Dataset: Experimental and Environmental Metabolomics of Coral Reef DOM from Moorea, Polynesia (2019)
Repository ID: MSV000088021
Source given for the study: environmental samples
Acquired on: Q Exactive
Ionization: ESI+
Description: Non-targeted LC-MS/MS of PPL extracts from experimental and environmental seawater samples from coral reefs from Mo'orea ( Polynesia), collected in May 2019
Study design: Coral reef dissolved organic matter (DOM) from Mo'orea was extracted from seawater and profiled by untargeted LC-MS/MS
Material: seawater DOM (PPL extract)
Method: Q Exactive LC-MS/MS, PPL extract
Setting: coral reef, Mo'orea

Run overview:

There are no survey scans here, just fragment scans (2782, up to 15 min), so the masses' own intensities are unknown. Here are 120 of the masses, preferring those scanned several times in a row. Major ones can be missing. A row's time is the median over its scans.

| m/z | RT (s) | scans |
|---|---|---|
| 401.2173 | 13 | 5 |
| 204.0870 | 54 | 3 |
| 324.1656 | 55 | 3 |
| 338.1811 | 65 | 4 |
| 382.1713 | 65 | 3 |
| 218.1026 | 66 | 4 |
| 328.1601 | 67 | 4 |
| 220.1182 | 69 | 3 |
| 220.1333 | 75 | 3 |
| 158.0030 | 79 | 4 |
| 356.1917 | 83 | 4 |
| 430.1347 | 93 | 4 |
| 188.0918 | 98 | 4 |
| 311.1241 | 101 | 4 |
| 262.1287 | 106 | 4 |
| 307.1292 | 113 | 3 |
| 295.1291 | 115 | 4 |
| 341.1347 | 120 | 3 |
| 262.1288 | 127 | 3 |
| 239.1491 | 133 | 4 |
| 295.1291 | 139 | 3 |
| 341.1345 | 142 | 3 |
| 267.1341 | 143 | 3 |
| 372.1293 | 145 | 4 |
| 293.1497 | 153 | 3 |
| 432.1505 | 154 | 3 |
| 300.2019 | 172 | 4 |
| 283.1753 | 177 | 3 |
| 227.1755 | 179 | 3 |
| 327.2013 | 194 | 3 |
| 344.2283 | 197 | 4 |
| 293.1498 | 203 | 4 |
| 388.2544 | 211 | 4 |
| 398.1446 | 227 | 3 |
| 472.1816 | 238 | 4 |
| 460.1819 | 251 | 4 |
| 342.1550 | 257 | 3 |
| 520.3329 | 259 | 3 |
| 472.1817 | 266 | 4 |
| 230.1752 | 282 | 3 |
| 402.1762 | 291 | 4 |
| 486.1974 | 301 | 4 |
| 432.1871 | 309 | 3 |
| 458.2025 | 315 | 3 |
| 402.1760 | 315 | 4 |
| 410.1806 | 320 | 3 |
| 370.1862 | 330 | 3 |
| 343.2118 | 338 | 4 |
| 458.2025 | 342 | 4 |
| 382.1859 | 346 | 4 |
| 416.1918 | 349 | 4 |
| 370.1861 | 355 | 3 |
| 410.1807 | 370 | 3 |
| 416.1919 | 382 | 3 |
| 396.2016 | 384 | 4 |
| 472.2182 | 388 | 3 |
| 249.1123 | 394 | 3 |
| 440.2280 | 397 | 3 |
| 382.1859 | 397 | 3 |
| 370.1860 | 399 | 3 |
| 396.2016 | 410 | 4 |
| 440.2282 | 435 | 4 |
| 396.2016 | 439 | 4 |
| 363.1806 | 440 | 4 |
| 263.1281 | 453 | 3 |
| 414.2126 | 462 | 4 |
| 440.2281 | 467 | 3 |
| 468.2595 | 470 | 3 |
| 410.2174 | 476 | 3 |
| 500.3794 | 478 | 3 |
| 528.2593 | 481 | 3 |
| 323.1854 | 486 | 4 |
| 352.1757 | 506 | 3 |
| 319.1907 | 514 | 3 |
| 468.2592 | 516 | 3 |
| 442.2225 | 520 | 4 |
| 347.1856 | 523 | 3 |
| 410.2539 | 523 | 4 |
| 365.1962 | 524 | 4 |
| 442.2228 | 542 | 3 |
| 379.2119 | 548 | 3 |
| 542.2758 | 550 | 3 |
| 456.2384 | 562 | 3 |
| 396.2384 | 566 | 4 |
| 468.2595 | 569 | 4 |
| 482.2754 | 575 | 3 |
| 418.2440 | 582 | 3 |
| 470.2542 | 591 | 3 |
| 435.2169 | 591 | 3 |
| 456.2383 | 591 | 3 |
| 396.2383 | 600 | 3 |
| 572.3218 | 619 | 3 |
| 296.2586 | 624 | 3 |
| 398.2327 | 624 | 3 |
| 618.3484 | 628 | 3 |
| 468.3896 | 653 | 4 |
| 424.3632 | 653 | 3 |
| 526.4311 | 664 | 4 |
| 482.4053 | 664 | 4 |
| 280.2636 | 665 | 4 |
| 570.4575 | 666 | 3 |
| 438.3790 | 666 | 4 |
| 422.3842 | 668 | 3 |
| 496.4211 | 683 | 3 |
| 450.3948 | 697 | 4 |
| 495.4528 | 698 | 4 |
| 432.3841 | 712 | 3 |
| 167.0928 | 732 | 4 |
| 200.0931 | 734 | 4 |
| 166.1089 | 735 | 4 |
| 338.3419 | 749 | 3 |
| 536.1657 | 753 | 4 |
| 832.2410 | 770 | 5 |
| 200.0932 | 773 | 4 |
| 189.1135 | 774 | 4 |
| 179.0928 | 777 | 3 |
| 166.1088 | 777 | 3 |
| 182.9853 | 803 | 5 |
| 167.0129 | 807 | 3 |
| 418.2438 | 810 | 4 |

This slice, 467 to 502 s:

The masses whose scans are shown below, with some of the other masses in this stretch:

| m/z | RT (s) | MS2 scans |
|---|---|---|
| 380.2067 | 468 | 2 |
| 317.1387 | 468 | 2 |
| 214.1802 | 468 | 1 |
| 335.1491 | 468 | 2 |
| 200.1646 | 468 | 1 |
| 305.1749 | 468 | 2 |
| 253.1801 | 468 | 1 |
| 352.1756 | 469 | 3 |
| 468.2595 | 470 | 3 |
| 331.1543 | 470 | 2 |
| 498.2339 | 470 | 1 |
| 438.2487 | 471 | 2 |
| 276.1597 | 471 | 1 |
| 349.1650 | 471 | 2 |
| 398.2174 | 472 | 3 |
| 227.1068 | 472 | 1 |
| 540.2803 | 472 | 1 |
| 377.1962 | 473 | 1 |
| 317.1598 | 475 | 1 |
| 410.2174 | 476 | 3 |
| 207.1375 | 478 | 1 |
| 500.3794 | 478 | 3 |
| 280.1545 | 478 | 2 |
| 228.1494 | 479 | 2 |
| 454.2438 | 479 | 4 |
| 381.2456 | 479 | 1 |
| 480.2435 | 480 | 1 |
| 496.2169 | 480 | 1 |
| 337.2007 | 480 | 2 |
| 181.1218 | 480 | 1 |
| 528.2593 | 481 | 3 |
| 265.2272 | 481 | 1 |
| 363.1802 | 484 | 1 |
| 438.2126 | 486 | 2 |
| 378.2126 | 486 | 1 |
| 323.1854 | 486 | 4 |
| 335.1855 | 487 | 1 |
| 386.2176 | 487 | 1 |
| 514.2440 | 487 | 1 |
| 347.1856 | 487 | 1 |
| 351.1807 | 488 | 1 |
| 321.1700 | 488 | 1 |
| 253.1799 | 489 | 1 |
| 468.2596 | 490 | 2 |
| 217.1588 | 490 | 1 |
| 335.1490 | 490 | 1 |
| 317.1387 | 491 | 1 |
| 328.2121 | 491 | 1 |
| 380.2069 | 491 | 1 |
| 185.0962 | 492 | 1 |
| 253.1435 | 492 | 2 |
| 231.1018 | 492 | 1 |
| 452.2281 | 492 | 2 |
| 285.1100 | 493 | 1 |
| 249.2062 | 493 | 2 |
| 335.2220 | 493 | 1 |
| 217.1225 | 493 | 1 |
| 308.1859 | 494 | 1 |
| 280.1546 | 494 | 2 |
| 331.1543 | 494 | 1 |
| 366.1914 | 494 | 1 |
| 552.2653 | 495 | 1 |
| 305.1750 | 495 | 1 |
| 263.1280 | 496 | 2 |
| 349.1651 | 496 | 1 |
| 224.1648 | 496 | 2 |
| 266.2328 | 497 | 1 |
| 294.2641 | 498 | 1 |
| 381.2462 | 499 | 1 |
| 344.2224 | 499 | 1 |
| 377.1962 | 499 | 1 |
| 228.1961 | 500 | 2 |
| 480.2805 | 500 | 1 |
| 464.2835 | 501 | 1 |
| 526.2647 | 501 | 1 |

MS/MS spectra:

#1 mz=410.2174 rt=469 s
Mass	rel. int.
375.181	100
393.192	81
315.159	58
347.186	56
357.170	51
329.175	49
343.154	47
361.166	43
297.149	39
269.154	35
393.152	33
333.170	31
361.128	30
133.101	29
Ion C21H32NO7+, likely [M+NH4]+ of C21H28O7; structure open. Estimated probability 0.97.
Peak assignments: 393.192: C21H29O7+ (loss of NH3) | 375.181: C21H27O6+ (loss of H2O + NH3) | 361.166: C20H25O6+ | 357.170: C21H25O5+ (loss of 2 H2O + NH3) | 347.186: C20H27O5+ (loss of CH5NO2) | 343.154: C20H23O5+ | 333.170: C19H25O5+ (loss of C2H7NO2) | 329.175: C20H25O4+ | 315.159: C19H23O4+ | 297.149: C19H21O3+ | 269.154: C18H21O2+ | 133.101: C10H13+

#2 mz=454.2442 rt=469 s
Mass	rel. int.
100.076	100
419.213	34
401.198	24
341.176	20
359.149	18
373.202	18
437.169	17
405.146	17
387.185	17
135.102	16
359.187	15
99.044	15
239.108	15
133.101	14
Composition C23H36NO8+; not identified further. Estimated probability 0.91.
Peak assignments: 373.202: C22H29O5+ | 359.187: C21H27O5+ | 359.149: C20H23O6+ | 341.176: C21H25O4+ | 239.108: C16H15O2+ | 135.102: C6H15O3+ | 133.101: C10H13+ | 99.044: C5H7O2+

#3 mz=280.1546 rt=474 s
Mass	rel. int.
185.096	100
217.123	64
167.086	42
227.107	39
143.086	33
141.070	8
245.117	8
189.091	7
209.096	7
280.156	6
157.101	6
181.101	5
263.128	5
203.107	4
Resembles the [M+NH4]+ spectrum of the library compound (C=C1C(=O)OC2C1CCC(C)C1(CCC(=O)O1)C2(C)O, m/z 298.1649); the precursor differs by -H2O. (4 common, 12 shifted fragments) That gives C15H22NO4+. The link is tentative.
Peak assignments: 280.156: precursor | 263.128: C15H19O4+ (loss of NH3) | 245.117: C15H17O3+ (loss of H2O + NH3) | 227.107: C15H15O2+ (loss of 2 H2O + NH3) | 217.123: C14H17O2+ (loss of CH5NO2) | 209.096: C15H13O+ | 203.107: C13H15O2+ (loss of C2H7NO2) | 189.091: C12H13O2+ (loss of C3H9NO2) | 185.096: C13H13O+ | 181.101: C14H13+ | 167.086: C13H11+ | 157.101: C12H13+ | 143.086: C11H11+ | 141.070: C11H9+

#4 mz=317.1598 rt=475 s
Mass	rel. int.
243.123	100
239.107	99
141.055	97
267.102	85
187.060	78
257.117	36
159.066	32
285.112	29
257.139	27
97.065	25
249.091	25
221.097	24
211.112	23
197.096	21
Ion C15H25O7+, likely [M+H]+ of C15H24O7; structure open. Estimated probability 0.70.
Peak assignments: 257.139: C13H21O5+ (loss of C2H4O2) | 243.123: C12H19O5+ (loss of C3H6O2) | 197.096: C14H13O+ | 187.060: C8H11O5+ | 159.066: C7H11O4+ | 141.055: C7H9O3+ | 97.065: C6H9O+

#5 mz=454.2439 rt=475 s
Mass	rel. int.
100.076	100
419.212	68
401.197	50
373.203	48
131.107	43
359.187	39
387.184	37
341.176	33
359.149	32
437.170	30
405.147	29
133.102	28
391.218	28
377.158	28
Composition C23H36NO8+; not identified further. Estimated probability 0.99.
Peak assignments: 401.197: C23H29O6+ (loss of 2 H2O + NH3) | 359.187: C21H27O5+ | 359.149: C20H23O6+ | 341.176: C21H25O4+ | 133.102: C10H13+ | 131.107: C7H15O2+

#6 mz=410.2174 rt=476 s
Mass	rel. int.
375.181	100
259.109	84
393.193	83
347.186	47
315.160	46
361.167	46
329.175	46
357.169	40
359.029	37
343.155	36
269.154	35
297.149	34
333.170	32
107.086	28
Ion C21H32NO7+, likely [M+NH4]+ of C21H28O7; structure open. Estimated probability 0.95.
Peak assignments: 375.181: C21H27O6+ (loss of H2O + NH3) | 347.186: C20H27O5+ (loss of CH5NO2) | 343.155: C20H23O5+ | 333.170: C19H25O5+ (loss of C2H7NO2) | 329.175: C20H25O4+ | 315.160: C19H23O4+ | 297.149: C19H21O3+ | 269.154: C18H21O2+ | 107.086: C8H11+

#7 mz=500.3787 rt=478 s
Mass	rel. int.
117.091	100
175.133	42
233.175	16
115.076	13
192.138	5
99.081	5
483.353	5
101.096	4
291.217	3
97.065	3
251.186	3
Likely PPG (8), CC(O)COC(C)COC(C)COC(C)COC(C)COC(C)COC(C)COC(C)CO (C24H50O9, [M+NH4]+). Estimated probability 0.77.
Structure candidates for C24H50O9 [M+NH4]+, most likely first: PPG (8), CC(O)COC(C)COC(C)COC(C)COC(C)COC(C)COC(C)COC(C)CO, p=77% | OCCCOCCCOCCCOCCCOCCCOCCCOCCCOCCCO, p=5% | CC(O)COC(C)COC(C)COC(C)COCC(C)OCC(C)OCC(C)OCC(C)O, p=4% | other, p=14%
Peak assignments: 483.353: C24H51O9+ (loss of NH3) | 233.175: C12H25O4+ | 192.138: C12H18NO+ | 175.133: C9H19O3+ | 117.091: C6H13O2+ | 115.076: C6H11O2+ | 99.081: C6H11O+

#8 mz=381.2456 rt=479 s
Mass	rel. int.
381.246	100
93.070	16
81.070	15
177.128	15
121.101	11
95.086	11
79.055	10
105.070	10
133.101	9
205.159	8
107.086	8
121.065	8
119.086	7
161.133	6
Low-mass fragments fit 161.133 C12H17+, 133.101 C10H13+, 121.101 C9H13+, 121.065 C8H9O+, 119.086 C9H11+, 107.086 C8H11+, 105.070 C8H9+, 95.086 C7H11+, 93.070 C7H9+, 81.070 C6H9+, 79.055 C6H7+. Ranked ion formulas (unconfirmed): C22H37O3S+ 0.33.

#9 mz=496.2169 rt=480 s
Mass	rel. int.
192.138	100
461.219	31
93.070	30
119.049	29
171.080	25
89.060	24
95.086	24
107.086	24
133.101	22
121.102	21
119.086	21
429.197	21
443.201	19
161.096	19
Low-mass fragments fit 171.080 C12H11O+, 133.101 C10H13+, 121.102 C9H13+, 119.086 C9H11+, 107.086 C8H11+, 95.086 C7H11+, 93.070 C7H9+, 89.060 C4H9O2+. Ranked ion formulas (unconfirmed): C28H34NO5S+ 0.11.

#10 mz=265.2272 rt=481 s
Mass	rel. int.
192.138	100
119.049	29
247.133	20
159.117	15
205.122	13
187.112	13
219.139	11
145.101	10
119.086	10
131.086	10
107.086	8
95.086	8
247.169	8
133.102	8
Tentative composition C16H29N2O+. The call may need more than this one scan. Estimated probability 0.57.
Peak assignments: 192.138: C12H18NO+ (loss of C4H11N) | 145.101: C11H13+ | 133.102: C10H13+ | 131.086: C10H11+ | 119.086: C9H11+ | 119.049: C8H7O+ | 107.086: C8H11+ | 95.086: C7H11+

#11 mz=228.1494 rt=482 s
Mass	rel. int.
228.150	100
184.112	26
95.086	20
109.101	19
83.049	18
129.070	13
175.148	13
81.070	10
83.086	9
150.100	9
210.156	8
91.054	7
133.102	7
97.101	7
Tentative composition C14H18N3+. Estimated probability 0.77.
Peak assignments: 228.150: precursor | 184.112: C13H14N+ (loss of CH4N2) | 133.102: C10H13+ (loss of C4H5N3) | 129.070: C10H9+ (loss of C4H9N3) | 109.101: C8H13+ | 97.101: C7H13+ | 95.086: C7H11+ | 91.054: C7H7+ | 83.086: C6H11+ | 81.070: C6H9+

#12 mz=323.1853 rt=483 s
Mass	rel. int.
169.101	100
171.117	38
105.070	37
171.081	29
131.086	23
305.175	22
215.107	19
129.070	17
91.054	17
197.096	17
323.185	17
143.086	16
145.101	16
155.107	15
Ion C18H27O5+, likely [M+H]+ of C18H26O5; structure open. Estimated probability 0.89.
Peak assignments: 323.185: precursor | 305.175: C18H25O4+ (loss of H2O) | 171.117: C13H15+ | 171.081: C12H11O+ | 169.101: C13H13+ | 155.107: C9H15O2+ | 145.101: C11H13+ | 143.086: C11H11+ | 131.086: C10H11+ | 129.070: C10H9+ | 105.070: C8H9+ | 91.054: C7H7+

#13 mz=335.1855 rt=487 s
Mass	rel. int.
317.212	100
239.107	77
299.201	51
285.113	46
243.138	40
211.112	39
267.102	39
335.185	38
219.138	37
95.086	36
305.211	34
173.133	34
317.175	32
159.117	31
Composition C19H27O5+; not identified further. Estimated probability 0.95.
Peak assignments: 335.185: precursor | 317.175: C19H25O4+ (loss of H2O) | 243.138: C16H19O2+ (loss of C3H8O3) | 239.107: C16H15O2+ | 219.138: C14H19O2+ | 173.133: C13H17+ | 159.117: C12H15+ | 95.086: C7H11+

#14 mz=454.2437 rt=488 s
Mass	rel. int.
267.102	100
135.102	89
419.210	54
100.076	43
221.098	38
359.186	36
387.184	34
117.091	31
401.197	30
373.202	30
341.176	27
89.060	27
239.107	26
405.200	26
Tentative composition C23H36NO8+. Estimated probability 0.84.
Peak assignments: 401.197: C23H29O6+ (loss of 2 H2O + NH3) | 373.202: C22H29O5+ | 359.186: C21H27O5+ | 341.176: C21H25O4+ | 239.107: C16H15O2+ | 135.102: C6H15O3+ | 117.091: C6H13O2+ | 89.060: C4H9O2+

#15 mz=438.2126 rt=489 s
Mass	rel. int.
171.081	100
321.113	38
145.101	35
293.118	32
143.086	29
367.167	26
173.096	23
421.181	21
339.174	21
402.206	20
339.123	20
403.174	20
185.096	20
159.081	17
Ion C22H32NO8+, likely [M+NH4]+ of C22H28O8; structure open. Estimated probability 0.99.
Peak assignments: 403.174: C22H27O7+ (loss of H2O + NH3) | 339.123: C20H19O5+ | 321.113: C20H17O4+ | 293.118: C19H17O3+ | 185.096: C13H13O+ | 173.096: C12H13O+ | 171.081: C12H11O+ | 159.081: C11H11O+ | 145.101: C11H13+ | 143.086: C11H11+

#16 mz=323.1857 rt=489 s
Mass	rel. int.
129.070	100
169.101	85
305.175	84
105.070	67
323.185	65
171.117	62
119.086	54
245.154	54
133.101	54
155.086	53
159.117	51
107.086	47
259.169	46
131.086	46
Ion C18H27O5+, likely [M+H]+ of C18H26O5; structure open. Estimated probability 0.88.
Peak assignments: 323.185: precursor | 305.175: C18H25O4+ (loss of H2O) | 259.169: C17H23O2+ (loss of CH2O2 + H2O) | 245.154: C16H21O2+ (loss of C2H6O3) | 171.117: C13H15+ | 169.101: C13H13+ | 159.117: C12H15+ | 155.086: C12H11+ | 133.101: C10H13+ | 131.086: C10H11+ | 129.070: C10H9+ | 119.086: C9H11+ | 107.086: C8H11+ | 105.070: C8H9+

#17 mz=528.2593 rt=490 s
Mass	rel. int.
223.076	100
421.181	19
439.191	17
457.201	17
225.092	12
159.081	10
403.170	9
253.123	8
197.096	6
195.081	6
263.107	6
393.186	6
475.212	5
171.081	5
Ion C29H38NO8+, likely [M+NH4]+ of C29H34O8; structure open. Estimated probability 0.72.
Peak assignments: 475.212: C29H31O6+ (loss of 2 H2O + NH3) | 457.201: C29H29O5+ | 439.191: C29H27O4+ | 393.186: C28H25O2+ | 263.107: C18H15O2+ | 253.123: C17H17O2+ | 225.092: C15H13O2+ | 223.076: C15H11O2+ | 197.096: C14H13O+ | 195.081: C14H11O+ | 171.081: C12H11O+ | 159.081: C11H11O+

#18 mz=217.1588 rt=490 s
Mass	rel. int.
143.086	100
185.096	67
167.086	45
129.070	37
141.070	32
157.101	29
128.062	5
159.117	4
Composition C15H21O+; not identified further. Estimated probability 1.00.
Peak assignments: 157.101: C12H13+ (loss of C3H8O) | 143.086: C11H11+ (loss of C4H10O) | 129.070: C10H9+ (loss of C5H12O)

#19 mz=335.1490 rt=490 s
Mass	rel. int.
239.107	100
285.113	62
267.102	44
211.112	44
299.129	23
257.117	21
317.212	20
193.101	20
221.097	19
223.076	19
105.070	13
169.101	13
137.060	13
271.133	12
Ion C18H23O6+, likely [M+H]+ of C18H22O6; structure open. Estimated probability 0.86.
Peak assignments: 299.129: C18H19O4+ (loss of 2 H2O) | 285.113: C17H17O4+ | 271.133: C17H19O3+ (loss of CH2O2 + H2O) | 267.102: C17H15O3+ | 257.117: C16H17O3+ (loss of C2H6O3) | 239.107: C16H15O2+ | 223.076: C15H11O2+ | 221.097: C16H13O+ | 211.112: C15H15O+ | 193.101: C15H13+ | 169.101: C13H13+ | 137.060: C8H9O2+ | 105.070: C8H9+

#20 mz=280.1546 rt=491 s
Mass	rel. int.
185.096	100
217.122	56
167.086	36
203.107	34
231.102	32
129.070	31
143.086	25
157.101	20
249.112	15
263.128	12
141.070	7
Composition C15H22NO4+; not identified further. Estimated probability 1.00.
Peak assignments: 263.128: C15H19O4+ (loss of NH3) | 249.112: C14H17O4+ (loss of CH5N) | 231.102: C14H15O3+ | 217.122: C14H17O2+ (loss of CH5NO2) | 203.107: C13H15O2+ (loss of C2H7NO2) | 185.096: C13H13O+ | 167.086: C13H11+ | 157.101: C12H13+ | 143.086: C11H11+ | 141.070: C11H9+ | 129.070: C10H9+

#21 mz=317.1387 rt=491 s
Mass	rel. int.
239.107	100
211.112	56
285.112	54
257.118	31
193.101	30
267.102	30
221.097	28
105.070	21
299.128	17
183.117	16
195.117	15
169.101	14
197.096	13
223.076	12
Elutes with scan 19, and the two masses fit one molecule, C18H22O6, as [M+H]+ there and [M+H-H2O]+ here. So this ion is probably C18H21O5+.
Peak assignments: 299.128: C18H19O4+ (loss of H2O) | 285.112: C17H17O4+ (loss of CH4O) | 267.102: C17H15O3+ | 257.118: C16H17O3+ (loss of C2H4O2) | 239.107: C16H15O2+ (loss of C2H6O3) | 223.076: C15H11O2+ | 221.097: C16H13O+ | 211.112: C15H15O+ | 197.096: C14H13O+ | 195.117: C15H15+ | 193.101: C15H13+ | 183.117: C14H15+ | 169.101: C13H13+ | 105.070: C8H9+

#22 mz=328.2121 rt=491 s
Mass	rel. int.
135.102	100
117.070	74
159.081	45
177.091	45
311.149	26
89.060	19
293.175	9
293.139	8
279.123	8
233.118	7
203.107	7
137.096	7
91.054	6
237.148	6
Ion C17H30NO5+, likely [M+NH4]+ of C17H26O5; structure open. Estimated probability 0.96.
Peak assignments: 293.175: C17H25O4+ (loss of H2O + NH3) | 237.148: C14H21O3+ (loss of C3H9NO2) | 233.118: C14H17O3+ | 177.091: C11H13O2+ | 159.081: C11H11O+ | 137.096: C9H13O+ | 135.102: C6H15O3+ | 117.070: C9H9+ | 91.054: C7H7+

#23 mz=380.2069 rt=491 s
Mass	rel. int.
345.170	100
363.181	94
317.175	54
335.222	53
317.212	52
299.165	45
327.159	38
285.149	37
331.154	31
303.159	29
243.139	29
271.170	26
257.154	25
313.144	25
Ion C20H30NO6+, likely [M+NH4]+ of C20H26O6; structure open. Estimated probability 1.00.
Peak assignments: 363.181: C20H27O6+ (loss of NH3) | 345.170: C20H25O5+ (loss of H2O + NH3) | 331.154: C19H23O5+ | 327.159: C20H23O4+ (loss of 2 H2O + NH3) | 317.175: C19H25O4+ (loss of CH5NO2) | 313.144: C19H21O4+ | 303.159: C18H23O4+ (loss of C2H7NO2) | 299.165: C19H23O3+ | 285.149: C18H21O3+ | 271.170: C18H23O2+ | 257.154: C17H21O2+ | 243.139: C16H19O2+

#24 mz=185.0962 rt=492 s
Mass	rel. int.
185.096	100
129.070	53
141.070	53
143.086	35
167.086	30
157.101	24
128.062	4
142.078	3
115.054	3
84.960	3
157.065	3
Composition C13H13O+; not identified further. Estimated probability 1.00.
Peak assignments: 185.096: precursor | 167.086: C13H11+ (loss of H2O) | 157.101: C12H13+ (loss of CO) | 157.065: C11H9O+ (loss of C2H4) | 143.086: C11H11+ (loss of C2H2O) | 141.070: C11H9+ (loss of C2H4O) | 129.070: C10H9+ (loss of C3H4O) | 115.054: C9H7+ (loss of C4H6O)

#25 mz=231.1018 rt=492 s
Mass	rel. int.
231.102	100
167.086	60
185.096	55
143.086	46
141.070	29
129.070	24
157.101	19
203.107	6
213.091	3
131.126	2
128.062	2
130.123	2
Composition C14H15O3+; not identified further. Estimated probability 1.00.
Peak assignments: 231.102: precursor | 213.091: C14H13O2+ (loss of H2O) | 203.107: C13H15O2+ (loss of CO) | 185.096: C13H13O+ (loss of CH2O2) | 167.086: C13H11+ (loss of CH2O2 + H2O) | 157.101: C12H13+ (loss of C2H2O3) | 143.086: C11H11+ (loss of C3H4O3) | 141.070: C11H9+ (loss of C3H6O3) | 129.070: C10H9+

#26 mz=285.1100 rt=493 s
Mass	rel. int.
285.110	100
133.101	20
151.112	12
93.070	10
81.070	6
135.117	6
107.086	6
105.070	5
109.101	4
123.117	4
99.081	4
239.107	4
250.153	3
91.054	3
Ion C15H18NaO4+, likely [M+Na]+ of C15H18O4; structure open. Another ion of the same compound would help confirm this. Estimated probability 0.85.
Peak assignments: 285.110: precursor | 151.112: C10H15O+ | 135.117: C10H15+ | 133.101: C10H13+ | 123.117: C9H15+ | 109.101: C8H13+ | 107.086: C8H11+ | 105.070: C8H9+ | 99.081: C6H11O+ | 93.070: C7H9+ | 91.054: C7H7+ | 81.070: C6H9+

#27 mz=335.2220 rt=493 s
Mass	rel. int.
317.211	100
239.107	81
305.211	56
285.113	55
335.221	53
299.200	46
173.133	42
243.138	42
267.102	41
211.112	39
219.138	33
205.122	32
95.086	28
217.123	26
Ion C20H31O4+, likely [M+H]+ of C20H30O4; structure open. Estimated probability 0.80.
Peak assignments: 335.221: precursor | 317.211: C20H29O3+ (loss of H2O) | 305.211: C19H29O3+ (loss of CH2O) | 299.200: C20H27O2+ (loss of 2 H2O) | 219.138: C14H19O2+ | 217.123: C14H17O2+ | 205.122: C13H17O2+ | 173.133: C13H17+ | 95.086: C7H11+

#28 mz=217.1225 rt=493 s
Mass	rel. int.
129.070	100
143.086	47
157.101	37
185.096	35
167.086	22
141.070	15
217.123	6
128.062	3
Composition C14H17O2+; not identified further. Estimated probability 1.00.
Peak assignments: 217.123: precursor | 185.096: C13H13O+ (loss of CH4O) | 167.086: C13H11+ | 157.101: C12H13+ (loss of C2H4O2) | 143.086: C11H11+ (loss of C3H6O2) | 141.070: C11H9+ (loss of C3H8O2) | 129.070: C10H9+ (loss of C4H8O2)

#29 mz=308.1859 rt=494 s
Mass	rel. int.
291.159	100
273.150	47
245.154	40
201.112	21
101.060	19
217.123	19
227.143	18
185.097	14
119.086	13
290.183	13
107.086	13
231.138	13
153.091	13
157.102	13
Ion C17H26NO4+, likely [M+NH4]+ of C17H22O4; structure open. Estimated probability 0.94.
Peak assignments: 291.159: C17H23O4+ (loss of NH3) | 245.154: C16H21O2+ (loss of CH5NO2) | 231.138: C15H19O2+ (loss of C2H7NO2) | 227.143: C16H19O+ | 217.123: C14H17O2+ (loss of C3H9NO2) | 201.112: C10H17O4+ | 157.102: C12H13+ | 153.091: C9H13O2+ | 119.086: C9H11+ | 107.086: C8H11+ | 101.060: C5H9O2+

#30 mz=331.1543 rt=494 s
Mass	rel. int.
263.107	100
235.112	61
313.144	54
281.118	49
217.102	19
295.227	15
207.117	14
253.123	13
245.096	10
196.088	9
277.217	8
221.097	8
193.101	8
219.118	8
Composition C19H23O5+; not identified further. Estimated probability 1.00.
Peak assignments: 313.144: C19H21O4+ (loss of H2O) | 281.118: C18H17O3+ | 263.107: C18H15O2+ | 253.123: C17H17O2+ (loss of C2H6O3) | 245.096: C18H13O+ | 235.112: C17H15O+ | 221.097: C16H13O+ | 219.118: C17H15+ | 217.102: C17H13+ | 207.117: C16H15+ | 193.101: C15H13+

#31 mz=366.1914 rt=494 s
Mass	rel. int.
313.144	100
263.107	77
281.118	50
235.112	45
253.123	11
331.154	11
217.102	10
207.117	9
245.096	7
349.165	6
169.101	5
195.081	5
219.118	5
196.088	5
Composition C19H28NO6+; not identified further. Estimated probability 0.96.
Peak assignments: 349.165: C19H25O6+ (loss of NH3) | 331.154: C19H23O5+ (loss of H2O + NH3) | 313.144: C19H21O4+ (loss of 2 H2O + NH3) | 281.118: C18H17O3+ | 263.107: C18H15O2+ | 253.123: C17H17O2+ | 235.112: C17H15O+ | 219.118: C17H15+ | 217.102: C17H13+ | 207.117: C16H15+ | 195.081: C14H11O+ | 169.101: C13H13+

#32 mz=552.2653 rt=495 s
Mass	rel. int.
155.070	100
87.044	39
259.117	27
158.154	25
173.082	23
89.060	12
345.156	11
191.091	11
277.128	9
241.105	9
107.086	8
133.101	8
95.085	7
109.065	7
Composition C24H42NO13+; not identified further. Estimated probability 1.00.
Peak assignments: 277.128: C12H21O7+ | 259.117: C12H19O6+ | 191.091: C8H15O5+ | 173.082: C8H13O4+ | 158.154: C9H20NO+ | 155.070: C8H11O3+ | 133.101: C10H13+ | 109.065: C7H9O+ | 107.086: C8H11+ | 95.085: C7H11+ | 89.060: C4H9O2+ | 87.044: C4H7O2+

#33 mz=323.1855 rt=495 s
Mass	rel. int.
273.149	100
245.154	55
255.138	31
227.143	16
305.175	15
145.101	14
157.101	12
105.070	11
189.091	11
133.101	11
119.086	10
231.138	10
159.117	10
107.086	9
Ion C18H27O5+, likely [M+H]+ of C18H26O5; structure open. Estimated probability 0.90.
Peak assignments: 305.175: C18H25O4+ (loss of H2O) | 273.149: C17H21O3+ | 255.138: C17H19O2+ | 245.154: C16H21O2+ (loss of C2H6O3) | 231.138: C15H19O2+ (loss of C3H8O3) | 227.143: C16H19O+ | 189.091: C12H13O2+ | 159.117: C12H15+ | 157.101: C12H13+ | 145.101: C11H13+ | 133.101: C10H13+ | 119.086: C9H11+ | 107.086: C8H11+ | 105.070: C8H9+

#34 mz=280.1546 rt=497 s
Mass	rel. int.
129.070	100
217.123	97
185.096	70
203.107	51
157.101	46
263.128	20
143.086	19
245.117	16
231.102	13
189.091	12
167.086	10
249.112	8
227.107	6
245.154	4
Composition C15H22NO4+; not identified further. Estimated probability 1.00.
Peak assignments: 263.128: C15H19O4+ (loss of NH3) | 249.112: C14H17O4+ (loss of CH5N) | 245.117: C15H17O3+ (loss of H2O + NH3) | 231.102: C14H15O3+ | 227.107: C15H15O2+ (loss of 2 H2O + NH3) | 217.123: C14H17O2+ (loss of CH5NO2) | 203.107: C13H15O2+ (loss of C2H7NO2) | 189.091: C12H13O2+ (loss of C3H9NO2) | 185.096: C13H13O+ | 167.086: C13H11+ | 157.101: C12H13+ | 143.086: C11H11+ | 129.070: C10H9+

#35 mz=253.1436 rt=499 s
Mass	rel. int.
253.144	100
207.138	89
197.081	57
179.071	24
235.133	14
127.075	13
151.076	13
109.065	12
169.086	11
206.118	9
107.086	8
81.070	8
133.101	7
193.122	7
Ion C14H21O4+, likely [M+H]+ of C14H20O4; structure open. Estimated probability 0.91.
Peak assignments: 253.144: precursor | 235.133: C14H19O3+ (loss of H2O) | 207.138: C13H19O2+ (loss of CH2O2) | 197.081: C10H13O4+ (loss of C4H8) | 193.122: C12H17O2+ (loss of C2H4O2) | 179.071: C10H11O3+ (loss of C4H10O) | 169.086: C9H13O3+ (loss of C5H8O) | 151.076: C9H11O2+ | 133.101: C10H13+ | 127.075: C7H11O2+ | 109.065: C7H9O+ | 107.086: C8H11+ | 81.070: C6H9+

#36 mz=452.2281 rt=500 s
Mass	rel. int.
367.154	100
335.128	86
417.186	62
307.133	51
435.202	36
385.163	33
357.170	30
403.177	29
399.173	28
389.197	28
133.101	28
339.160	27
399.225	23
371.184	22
Composition C23H34NO8+; not identified further. Estimated probability 0.99.
Peak assignments: 435.202: C23H31O8+ (loss of NH3) | 399.225: C20H33NO7+• | 389.197: C22H29O6+ (loss of CH5NO2) | 367.154: C22H23O5+ | 357.170: C21H25O5+ | 339.160: C21H23O4+ | 335.128: C21H19O4+ | 307.133: C20H19O3+ | 133.101: C10H13+

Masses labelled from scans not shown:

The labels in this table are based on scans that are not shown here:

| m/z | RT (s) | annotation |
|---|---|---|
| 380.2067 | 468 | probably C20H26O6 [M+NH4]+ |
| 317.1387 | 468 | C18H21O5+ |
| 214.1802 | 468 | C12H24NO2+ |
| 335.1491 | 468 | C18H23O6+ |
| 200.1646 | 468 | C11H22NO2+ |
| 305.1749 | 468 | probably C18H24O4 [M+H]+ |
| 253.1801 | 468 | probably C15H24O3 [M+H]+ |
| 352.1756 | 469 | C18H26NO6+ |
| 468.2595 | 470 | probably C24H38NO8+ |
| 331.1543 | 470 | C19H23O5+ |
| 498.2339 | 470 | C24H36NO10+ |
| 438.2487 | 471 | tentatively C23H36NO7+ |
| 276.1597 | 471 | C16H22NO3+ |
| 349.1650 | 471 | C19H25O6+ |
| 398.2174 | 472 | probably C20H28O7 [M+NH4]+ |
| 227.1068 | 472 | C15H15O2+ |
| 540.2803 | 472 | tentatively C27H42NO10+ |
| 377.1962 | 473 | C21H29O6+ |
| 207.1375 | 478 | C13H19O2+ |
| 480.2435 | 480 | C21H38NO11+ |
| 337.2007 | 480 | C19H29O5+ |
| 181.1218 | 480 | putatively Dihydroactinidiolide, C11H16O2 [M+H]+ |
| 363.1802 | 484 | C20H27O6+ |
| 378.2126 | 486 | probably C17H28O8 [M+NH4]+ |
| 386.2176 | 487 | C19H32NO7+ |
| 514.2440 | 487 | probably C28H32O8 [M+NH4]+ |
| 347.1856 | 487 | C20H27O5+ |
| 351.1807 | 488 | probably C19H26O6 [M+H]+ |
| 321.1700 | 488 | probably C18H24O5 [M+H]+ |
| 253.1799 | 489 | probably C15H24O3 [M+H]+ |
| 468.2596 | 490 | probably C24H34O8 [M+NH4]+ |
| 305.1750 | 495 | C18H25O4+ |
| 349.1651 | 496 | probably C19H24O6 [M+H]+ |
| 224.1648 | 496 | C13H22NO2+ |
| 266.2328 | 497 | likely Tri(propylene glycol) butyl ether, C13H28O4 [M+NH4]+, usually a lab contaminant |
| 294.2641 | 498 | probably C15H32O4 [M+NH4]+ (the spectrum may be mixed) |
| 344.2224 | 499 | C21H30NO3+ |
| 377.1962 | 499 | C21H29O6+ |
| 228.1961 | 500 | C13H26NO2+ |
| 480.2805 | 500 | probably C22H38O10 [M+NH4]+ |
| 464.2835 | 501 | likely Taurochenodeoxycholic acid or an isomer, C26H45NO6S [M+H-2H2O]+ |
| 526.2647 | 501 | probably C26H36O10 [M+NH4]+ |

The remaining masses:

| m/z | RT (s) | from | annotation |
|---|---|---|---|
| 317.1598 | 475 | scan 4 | probably C15H24O7 [M+H]+ |
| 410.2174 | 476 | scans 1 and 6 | probably C21H28O7 [M+NH4]+ |
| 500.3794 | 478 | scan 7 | likely PPG (8), C24H50O9 [M+NH4]+, usually a lab contaminant |
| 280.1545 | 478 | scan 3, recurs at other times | C15H22NO4+ (perhaps background, or a peak's tail) |
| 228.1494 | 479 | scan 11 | tentatively C14H18N3+ |
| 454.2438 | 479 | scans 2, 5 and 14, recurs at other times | C23H36NO8+ (perhaps background, or a peak's tail) |
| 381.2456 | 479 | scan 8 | unassigned |
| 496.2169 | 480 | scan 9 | unassigned |
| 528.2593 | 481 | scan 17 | probably C29H34O8 [M+NH4]+ |
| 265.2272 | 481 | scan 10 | tentatively C16H29N2O+ |
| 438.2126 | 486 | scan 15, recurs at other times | probably C22H28O8 [M+NH4]+ (perhaps background, or a peak's tail) |
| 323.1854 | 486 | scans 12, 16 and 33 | probably C18H26O5 [M+H]+ |
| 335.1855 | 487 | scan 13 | C19H27O5+ |
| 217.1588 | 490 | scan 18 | C15H21O+ |
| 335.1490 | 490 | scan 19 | probably C18H22O6 [M+H]+ |
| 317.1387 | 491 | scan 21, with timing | probably [M+H-H2O]+ of the molecule that gives 335.1490 (C18H22O6) |
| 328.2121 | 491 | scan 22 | probably C17H26O5 [M+NH4]+ |
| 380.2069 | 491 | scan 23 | probably C20H26O6 [M+NH4]+ |
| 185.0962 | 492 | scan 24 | C13H13O+ |
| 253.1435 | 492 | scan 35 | probably C14H20O4 [M+H]+ |
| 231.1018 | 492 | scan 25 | C14H15O3+ |
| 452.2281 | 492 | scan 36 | C23H34NO8+ |
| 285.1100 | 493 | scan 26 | probably C15H18O4 [M+Na]+ |
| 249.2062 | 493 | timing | probably [M+H]+ of the molecule that gives 266.2328 (likely Tri(propylene glycol) butyl ether), usually a lab contaminant |
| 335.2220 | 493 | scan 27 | probably C20H30O4 [M+H]+ |
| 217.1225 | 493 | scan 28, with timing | probably [M+H-2H2O]+ of the molecule that gives 253.1435 (C14H20O4) |
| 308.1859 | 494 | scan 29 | probably C17H22O4 [M+NH4]+ |
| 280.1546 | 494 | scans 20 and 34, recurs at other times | C15H22NO4+ (perhaps background, or a peak's tail) |
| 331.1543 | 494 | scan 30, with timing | probably [M+H-H2O]+ of the molecule that gives 349.1651 (C19H24O6) |
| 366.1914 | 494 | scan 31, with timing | probably [M+NH4]+ of the molecule that gives 349.1651 (C19H24O6) |
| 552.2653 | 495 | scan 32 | C24H42NO13+ |
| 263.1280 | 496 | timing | probably [M+H]+ of the molecule that gives 285.1100 (C15H18O4) |
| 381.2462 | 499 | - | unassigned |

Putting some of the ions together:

- At 490 s, 2 masses probably come from one molecule, C18H22O6: 335.1490 [M+H]+ and 317.1387 [M+H-H2O]+.
- At 492 s, 2 masses probably come from one molecule, C14H20O4: 253.1435 [M+H]+ and 217.1225 [M+H-2H2O]+.
- At 493 s, 2 masses probably come from one molecule, C15H18O4: 285.1100 [M+Na]+ and 263.1280 [M+H]+.
- At 496 s, 3 masses probably come from one molecule, C19H24O6: 349.1651 [M+H]+, 366.1914 [M+NH4]+ and 331.1543 [M+H-H2O]+.
- At 497 s, 2 masses probably come from one molecule, likely Tri(propylene glycol) butyl ether (C13H28O4), usually a lab contaminant: 266.2328 [M+NH4]+ and 249.2062 [M+H]+.